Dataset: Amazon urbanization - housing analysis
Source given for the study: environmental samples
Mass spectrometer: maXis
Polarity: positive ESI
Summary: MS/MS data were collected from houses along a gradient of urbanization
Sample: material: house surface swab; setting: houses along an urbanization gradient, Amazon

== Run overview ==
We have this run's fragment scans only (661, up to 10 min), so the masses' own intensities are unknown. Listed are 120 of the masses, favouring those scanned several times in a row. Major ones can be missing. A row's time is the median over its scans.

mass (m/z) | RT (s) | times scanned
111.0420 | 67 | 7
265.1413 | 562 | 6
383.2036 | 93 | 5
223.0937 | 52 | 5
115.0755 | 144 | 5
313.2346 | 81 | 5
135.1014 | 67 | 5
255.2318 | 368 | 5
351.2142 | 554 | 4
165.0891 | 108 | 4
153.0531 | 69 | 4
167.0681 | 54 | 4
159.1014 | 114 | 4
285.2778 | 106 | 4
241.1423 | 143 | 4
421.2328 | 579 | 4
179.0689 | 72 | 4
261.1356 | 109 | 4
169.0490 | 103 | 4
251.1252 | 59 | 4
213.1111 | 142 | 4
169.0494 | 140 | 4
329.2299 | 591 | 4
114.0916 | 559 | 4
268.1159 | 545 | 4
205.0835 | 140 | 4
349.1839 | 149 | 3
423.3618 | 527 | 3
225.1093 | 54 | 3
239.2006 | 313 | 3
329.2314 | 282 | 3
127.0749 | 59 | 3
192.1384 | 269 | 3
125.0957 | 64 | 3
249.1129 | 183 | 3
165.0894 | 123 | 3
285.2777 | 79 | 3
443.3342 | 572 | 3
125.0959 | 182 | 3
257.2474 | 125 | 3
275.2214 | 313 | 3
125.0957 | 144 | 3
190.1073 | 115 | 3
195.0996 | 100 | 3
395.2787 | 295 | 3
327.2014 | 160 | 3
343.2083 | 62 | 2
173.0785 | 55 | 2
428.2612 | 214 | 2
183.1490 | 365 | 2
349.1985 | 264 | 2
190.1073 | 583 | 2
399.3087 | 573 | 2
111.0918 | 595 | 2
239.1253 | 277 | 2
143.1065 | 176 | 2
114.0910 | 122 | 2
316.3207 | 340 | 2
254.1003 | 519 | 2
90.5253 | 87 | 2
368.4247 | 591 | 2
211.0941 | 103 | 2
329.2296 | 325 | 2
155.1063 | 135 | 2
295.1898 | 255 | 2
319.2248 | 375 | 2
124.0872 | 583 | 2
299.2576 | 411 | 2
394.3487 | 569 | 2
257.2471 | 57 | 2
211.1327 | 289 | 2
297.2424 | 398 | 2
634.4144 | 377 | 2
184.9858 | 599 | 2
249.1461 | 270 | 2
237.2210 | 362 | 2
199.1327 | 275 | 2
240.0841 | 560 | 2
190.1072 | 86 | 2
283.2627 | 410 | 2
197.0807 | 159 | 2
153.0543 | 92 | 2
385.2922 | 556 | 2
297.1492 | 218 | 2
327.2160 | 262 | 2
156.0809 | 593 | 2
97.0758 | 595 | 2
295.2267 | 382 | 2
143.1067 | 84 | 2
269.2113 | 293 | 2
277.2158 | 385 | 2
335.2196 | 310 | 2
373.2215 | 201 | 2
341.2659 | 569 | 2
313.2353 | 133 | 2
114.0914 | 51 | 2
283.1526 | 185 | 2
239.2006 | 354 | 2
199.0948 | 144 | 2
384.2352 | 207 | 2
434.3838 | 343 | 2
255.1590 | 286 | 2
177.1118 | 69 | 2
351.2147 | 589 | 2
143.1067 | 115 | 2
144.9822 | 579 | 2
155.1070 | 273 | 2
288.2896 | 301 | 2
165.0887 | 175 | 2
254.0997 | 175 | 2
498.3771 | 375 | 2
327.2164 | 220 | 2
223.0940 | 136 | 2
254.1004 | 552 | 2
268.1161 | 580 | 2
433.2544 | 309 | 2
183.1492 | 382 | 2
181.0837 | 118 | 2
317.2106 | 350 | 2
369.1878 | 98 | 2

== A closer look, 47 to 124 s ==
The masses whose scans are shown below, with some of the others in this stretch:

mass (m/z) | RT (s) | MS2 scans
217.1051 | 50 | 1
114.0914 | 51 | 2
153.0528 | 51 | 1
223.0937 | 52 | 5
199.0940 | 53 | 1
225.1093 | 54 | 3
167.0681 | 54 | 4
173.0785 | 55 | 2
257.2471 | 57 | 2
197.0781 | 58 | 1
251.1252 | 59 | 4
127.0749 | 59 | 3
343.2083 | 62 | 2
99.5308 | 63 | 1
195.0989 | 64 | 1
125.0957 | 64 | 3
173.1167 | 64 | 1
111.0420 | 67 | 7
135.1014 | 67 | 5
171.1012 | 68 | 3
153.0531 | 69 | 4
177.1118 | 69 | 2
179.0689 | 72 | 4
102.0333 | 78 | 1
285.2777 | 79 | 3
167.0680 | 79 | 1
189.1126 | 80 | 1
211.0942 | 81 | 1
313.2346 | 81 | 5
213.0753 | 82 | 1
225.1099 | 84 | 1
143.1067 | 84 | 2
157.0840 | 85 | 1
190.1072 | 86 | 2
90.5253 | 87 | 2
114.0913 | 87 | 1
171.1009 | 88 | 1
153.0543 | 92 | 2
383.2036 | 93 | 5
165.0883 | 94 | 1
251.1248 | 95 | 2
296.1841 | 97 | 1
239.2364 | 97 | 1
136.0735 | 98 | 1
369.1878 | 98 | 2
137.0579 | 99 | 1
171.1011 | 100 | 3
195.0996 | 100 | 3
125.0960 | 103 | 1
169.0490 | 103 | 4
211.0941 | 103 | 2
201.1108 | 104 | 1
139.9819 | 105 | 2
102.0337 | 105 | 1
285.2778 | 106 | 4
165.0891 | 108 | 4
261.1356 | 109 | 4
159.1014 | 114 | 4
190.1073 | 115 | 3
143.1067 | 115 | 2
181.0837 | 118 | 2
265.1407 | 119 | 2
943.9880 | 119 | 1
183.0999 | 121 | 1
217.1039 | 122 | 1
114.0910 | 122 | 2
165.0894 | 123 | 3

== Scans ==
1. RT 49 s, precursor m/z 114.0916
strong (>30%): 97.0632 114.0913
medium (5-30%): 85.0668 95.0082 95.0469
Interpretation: Best ion formula, uncertain: C6H12NO+.

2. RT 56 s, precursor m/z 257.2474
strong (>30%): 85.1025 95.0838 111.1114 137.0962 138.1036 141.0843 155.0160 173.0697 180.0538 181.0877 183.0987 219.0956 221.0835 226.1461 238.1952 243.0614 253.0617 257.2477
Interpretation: Best ion formula, uncertain: C16H33O2+. Some main peaks are unassigned, so the spectrum may be mixed.

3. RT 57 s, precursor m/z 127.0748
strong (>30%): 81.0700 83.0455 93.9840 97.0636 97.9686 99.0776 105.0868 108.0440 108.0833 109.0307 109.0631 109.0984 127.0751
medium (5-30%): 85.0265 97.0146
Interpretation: Ion C7H11O2+, likely [M+H]+ of C7H10O2; structure open.

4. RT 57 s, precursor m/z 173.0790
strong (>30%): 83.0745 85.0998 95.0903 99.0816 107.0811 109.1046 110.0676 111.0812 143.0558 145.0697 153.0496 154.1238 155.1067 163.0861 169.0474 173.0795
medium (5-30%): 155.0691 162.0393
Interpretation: Best ion formula, uncertain: C6H14NaO4+. This spectrum alone may not be enough to confirm it. Some main peaks are unassigned, so the spectrum may be mixed.

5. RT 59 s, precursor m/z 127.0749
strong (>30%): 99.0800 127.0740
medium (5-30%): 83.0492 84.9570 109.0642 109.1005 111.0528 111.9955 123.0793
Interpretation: Best ion formula, uncertain: C7H11O2+.

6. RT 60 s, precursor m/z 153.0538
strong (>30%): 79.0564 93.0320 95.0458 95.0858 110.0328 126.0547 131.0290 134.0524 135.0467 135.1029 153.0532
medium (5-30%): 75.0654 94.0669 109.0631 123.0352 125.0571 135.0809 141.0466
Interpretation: Best ion formula, uncertain: C8H9O3+. This scan alone may not settle the call. Some main peaks are unassigned, so the spectrum may be mixed.

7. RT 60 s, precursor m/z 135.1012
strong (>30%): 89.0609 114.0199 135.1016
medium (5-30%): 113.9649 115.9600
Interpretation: Best ion formula, uncertain: C6H15O3+. Confidence 0.68.
Candidates for C6H14O3 [M+H]+, with the chance of each:
- 2-(2-Ethoxyethoxy)ethanol, CCOCCOCCO 25%
- something else 75%
Peak assignments:
- 135.1016 precursor
- 89.0609 C4H9O2+ (loss of C2H6O)

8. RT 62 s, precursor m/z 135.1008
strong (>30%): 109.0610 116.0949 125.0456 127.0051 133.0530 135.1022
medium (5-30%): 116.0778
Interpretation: Best ion formula, uncertain: C6H15O3+. This scan alone may not settle the call. Some main peaks are unassigned, so the spectrum may be mixed.

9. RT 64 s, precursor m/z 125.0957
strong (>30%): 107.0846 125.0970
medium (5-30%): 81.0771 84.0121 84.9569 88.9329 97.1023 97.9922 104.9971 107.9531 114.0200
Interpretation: Best ion formula, uncertain: C8H13O+.

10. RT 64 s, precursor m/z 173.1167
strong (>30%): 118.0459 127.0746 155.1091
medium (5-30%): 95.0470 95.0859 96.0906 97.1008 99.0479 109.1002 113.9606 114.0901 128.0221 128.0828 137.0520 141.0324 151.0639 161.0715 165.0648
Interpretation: Best ion formula, uncertain: C9H17O3+.

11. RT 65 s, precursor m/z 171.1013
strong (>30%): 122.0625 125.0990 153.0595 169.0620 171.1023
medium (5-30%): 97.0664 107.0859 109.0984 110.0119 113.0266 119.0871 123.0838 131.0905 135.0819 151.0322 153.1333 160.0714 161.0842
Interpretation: Best ion formula, uncertain: C9H15O3+. Some main peaks are unassigned, so the spectrum may be mixed.

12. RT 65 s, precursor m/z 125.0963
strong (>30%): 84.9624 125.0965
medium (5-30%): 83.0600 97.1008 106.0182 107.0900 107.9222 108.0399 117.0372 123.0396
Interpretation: Best ion formula, uncertain: C8H13O+. This scan alone may not settle the call.

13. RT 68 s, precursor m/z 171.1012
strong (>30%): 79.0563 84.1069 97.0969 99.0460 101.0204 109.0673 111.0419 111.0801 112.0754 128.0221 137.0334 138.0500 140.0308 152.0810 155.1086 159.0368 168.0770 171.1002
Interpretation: Best ion formula, uncertain: C9H15O3+. Some main peaks are unassigned, so the spectrum may be mixed.

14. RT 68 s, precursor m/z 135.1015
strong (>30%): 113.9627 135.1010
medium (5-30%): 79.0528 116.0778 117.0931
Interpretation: Best ion formula, uncertain: C6H15O3+.

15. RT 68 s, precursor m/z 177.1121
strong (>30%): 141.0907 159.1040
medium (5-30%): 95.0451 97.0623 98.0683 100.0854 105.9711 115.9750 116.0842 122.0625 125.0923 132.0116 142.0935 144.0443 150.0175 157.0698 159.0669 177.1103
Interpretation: Best ion formula, uncertain: C8H17O4+. Some main peaks are unassigned, so the spectrum may be mixed.

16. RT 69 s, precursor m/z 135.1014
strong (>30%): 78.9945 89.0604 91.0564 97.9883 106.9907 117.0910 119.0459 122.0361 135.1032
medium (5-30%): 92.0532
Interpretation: Best ion formula, uncertain: C6H15O3+.

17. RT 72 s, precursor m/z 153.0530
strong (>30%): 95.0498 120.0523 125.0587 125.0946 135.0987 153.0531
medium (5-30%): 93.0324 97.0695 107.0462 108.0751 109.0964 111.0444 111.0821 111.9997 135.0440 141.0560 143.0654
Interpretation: The ion is C8H9O3+.

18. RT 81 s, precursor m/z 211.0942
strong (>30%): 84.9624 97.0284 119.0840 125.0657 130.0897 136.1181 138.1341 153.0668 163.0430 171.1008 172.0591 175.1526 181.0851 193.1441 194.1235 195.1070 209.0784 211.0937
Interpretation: Ion C9H16NaO4+, likely [M+Na]+ of C9H16O4; structure open. Some main peaks are unassigned, so the spectrum may be mixed.

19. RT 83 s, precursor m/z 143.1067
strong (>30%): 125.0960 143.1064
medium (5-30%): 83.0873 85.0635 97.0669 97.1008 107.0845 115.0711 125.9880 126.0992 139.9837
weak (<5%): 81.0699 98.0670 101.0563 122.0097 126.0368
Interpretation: Ion C8H15O2+, likely [M+H]+ of C8H14O2; structure open. Confidence 0.94. Class: Lactones.
Candidates for C8H14O2 [M+H]+, with the chance of each:
- CCCC1CCCC(=O)O1 20%
- gamma-Octanolactone, CCCCC1CCC(=O)O1 12%
- something else 68%
Peak assignments:
- 143.1064 precursor
- 125.0960 C8H13O+ (loss of H2O)
- 107.0845 C8H11+ (loss of 2 H2O)
- 97.1008 C7H13+ (loss of CH2O2)
- 85.0635 C5H9O+ (loss of C3H6O)
- 81.0699 C6H9+ (loss of C2H6O2)

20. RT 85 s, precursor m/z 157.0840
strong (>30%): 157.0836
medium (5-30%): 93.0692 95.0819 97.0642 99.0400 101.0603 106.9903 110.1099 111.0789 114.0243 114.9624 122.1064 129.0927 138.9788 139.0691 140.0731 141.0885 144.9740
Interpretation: The ion is C6H14NaO3+. Another ion of the same compound would help confirm this.

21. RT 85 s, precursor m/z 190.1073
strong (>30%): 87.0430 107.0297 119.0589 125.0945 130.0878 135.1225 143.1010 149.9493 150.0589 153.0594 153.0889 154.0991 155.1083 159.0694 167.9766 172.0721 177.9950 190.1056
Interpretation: Best ion formula, uncertain: C8H16NO4+. Some main peaks are unassigned, so the spectrum may be mixed.

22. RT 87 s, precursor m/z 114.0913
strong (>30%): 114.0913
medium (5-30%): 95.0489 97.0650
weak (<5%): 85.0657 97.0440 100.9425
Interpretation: The ion is C6H12NO+. Confidence 0.99.
Peak assignments:
- 114.0913 precursor
- 97.0650 C6H9O+ (loss of NH3)
- 85.0657 C5H9O+ (loss of CH3N)

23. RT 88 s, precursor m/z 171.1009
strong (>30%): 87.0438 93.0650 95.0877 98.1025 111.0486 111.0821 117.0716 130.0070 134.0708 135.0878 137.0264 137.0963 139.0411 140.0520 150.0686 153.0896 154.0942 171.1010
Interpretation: Best ion formula, uncertain: C9H15O3+. This scan alone may not settle the call. Some main peaks are unassigned, so the spectrum may be mixed.

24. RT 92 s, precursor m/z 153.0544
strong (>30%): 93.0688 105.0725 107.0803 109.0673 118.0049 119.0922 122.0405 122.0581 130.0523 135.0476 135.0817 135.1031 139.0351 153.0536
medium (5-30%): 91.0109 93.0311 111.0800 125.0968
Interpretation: Best ion formula, uncertain: C8H9O3+. Some main peaks are unassigned, so the spectrum may be mixed.

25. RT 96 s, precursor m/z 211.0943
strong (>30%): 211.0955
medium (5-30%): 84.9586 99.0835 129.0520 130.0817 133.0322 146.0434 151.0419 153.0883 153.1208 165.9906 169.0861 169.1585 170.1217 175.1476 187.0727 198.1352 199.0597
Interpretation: Best ion formula, uncertain: C9H16NaO4+. This spectrum alone may not be enough to confirm it. Some main peaks are unassigned, so the spectrum may be mixed.

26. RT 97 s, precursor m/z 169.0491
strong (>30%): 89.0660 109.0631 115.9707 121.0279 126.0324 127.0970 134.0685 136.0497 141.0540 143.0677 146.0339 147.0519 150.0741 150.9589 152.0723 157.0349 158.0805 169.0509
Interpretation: Best ion formula, uncertain: C8H9O4+. Some main peaks are unassigned, so the spectrum may be mixed.

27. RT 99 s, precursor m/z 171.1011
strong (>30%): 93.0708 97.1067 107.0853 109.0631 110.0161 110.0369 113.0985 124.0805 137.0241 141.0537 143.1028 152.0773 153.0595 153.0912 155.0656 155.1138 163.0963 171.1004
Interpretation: Best ion formula, uncertain: C9H15O3+. Some main peaks are unassigned, so the spectrum may be mixed.

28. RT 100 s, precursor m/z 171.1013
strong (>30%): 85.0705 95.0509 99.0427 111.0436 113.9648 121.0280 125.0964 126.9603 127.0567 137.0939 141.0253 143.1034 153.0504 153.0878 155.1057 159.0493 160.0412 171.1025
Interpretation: The ion is C9H15O3+. Some main peaks are unassigned, so the spectrum may be mixed.

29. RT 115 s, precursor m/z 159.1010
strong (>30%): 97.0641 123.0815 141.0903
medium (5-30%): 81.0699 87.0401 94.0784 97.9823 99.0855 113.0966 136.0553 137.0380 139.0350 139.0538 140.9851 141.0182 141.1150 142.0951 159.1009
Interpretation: The ion is C8H15O3+. Confidence 0.96.
Peak assignments:
- 159.1009 precursor
- 141.0903 C8H13O2+ (loss of H2O)
- 123.0815 C8H11O+ (loss of 2 H2O)
- 113.0966 C7H13O+ (loss of CH2O2)
- 97.0641 C6H9O+ (loss of C2H6O2)
- 81.0699 C6H9+ (loss of C2H6O3)

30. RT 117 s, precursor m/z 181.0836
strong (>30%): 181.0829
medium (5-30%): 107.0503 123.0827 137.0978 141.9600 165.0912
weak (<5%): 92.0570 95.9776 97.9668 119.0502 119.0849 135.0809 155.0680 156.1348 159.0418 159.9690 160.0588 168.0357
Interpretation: The ion is C8H14NaO3+. Another ion of the same compound would help confirm this.

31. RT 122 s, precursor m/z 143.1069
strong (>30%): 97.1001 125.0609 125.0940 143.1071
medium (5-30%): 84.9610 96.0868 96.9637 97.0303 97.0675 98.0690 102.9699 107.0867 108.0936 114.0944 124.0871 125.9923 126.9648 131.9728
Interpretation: The ion is C8H15O2+.

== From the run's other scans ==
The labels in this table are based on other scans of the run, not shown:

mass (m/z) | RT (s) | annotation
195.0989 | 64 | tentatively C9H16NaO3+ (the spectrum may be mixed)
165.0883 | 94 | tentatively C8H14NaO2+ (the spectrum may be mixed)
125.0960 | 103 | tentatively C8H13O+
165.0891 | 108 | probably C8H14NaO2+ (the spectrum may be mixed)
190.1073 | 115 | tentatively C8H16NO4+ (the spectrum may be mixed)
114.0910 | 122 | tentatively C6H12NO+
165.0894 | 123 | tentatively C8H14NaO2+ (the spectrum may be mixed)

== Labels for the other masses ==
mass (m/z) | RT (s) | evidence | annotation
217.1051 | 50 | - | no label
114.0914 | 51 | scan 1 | tentatively C6H12NO+
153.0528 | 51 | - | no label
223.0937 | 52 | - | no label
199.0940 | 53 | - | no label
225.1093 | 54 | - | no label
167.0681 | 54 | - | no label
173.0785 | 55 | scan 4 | tentatively C6H14NaO4+ (the spectrum may be mixed)
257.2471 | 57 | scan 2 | tentatively C16H33O2+ (the spectrum may be mixed)
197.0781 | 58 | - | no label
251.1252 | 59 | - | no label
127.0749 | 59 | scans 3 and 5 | probably C7H10O2 [M+H]+
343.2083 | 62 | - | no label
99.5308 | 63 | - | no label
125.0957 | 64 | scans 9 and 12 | tentatively C8H13O+
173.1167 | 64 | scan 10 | tentatively C9H17O3+
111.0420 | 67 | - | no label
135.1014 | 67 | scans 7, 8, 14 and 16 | tentatively C6H15O3+
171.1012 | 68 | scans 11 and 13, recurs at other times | tentatively C9H15O3+ (the spectrum may be mixed) (perhaps background, or a peak's tail)
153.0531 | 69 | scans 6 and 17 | tentatively C8H9O3+ (the spectrum may be mixed)
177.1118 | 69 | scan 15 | tentatively C8H17O4+ (the spectrum may be mixed)
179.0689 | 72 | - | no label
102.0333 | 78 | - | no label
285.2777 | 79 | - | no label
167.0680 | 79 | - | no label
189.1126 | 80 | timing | probably [M+H]+ of the molecule that gives 211.0942 (C9H16O4)
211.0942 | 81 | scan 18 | probably C9H16O4 [M+Na]+ (the spectrum may be mixed)
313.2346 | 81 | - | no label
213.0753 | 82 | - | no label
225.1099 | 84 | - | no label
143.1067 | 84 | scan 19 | probably C8H14O2 [M+H]+
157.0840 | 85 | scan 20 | probably C6H14NaO3+
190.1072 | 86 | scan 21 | tentatively C8H16NO4+ (the spectrum may be mixed)
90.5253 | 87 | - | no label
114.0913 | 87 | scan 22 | C6H12NO+
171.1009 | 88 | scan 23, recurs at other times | tentatively C9H15O3+ (the spectrum may be mixed) (perhaps background, or a peak's tail)
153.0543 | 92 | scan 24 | tentatively C8H9O3+ (the spectrum may be mixed)
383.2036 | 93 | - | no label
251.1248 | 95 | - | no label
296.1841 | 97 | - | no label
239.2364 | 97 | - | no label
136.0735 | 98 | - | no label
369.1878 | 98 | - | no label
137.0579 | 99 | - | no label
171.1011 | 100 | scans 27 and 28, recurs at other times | tentatively C9H15O3+ (the spectrum may be mixed) (perhaps background, or a peak's tail)
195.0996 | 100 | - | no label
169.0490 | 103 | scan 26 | tentatively C8H9O4+ (the spectrum may be mixed)
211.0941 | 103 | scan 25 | tentatively C9H16NaO4+ (the spectrum may be mixed)
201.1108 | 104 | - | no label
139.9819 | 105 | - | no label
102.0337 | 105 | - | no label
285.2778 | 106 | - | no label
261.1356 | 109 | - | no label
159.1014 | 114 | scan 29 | C8H15O3+
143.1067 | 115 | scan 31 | probably C8H15O2+
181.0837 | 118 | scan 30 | probably C8H14NaO3+
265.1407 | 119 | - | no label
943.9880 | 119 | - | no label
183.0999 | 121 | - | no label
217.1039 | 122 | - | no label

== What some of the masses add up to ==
- At 81 s, 2 masses probably come from one molecule, C9H16O4: 211.0942 [M+Na]+ and 189.1126 [M+H]+.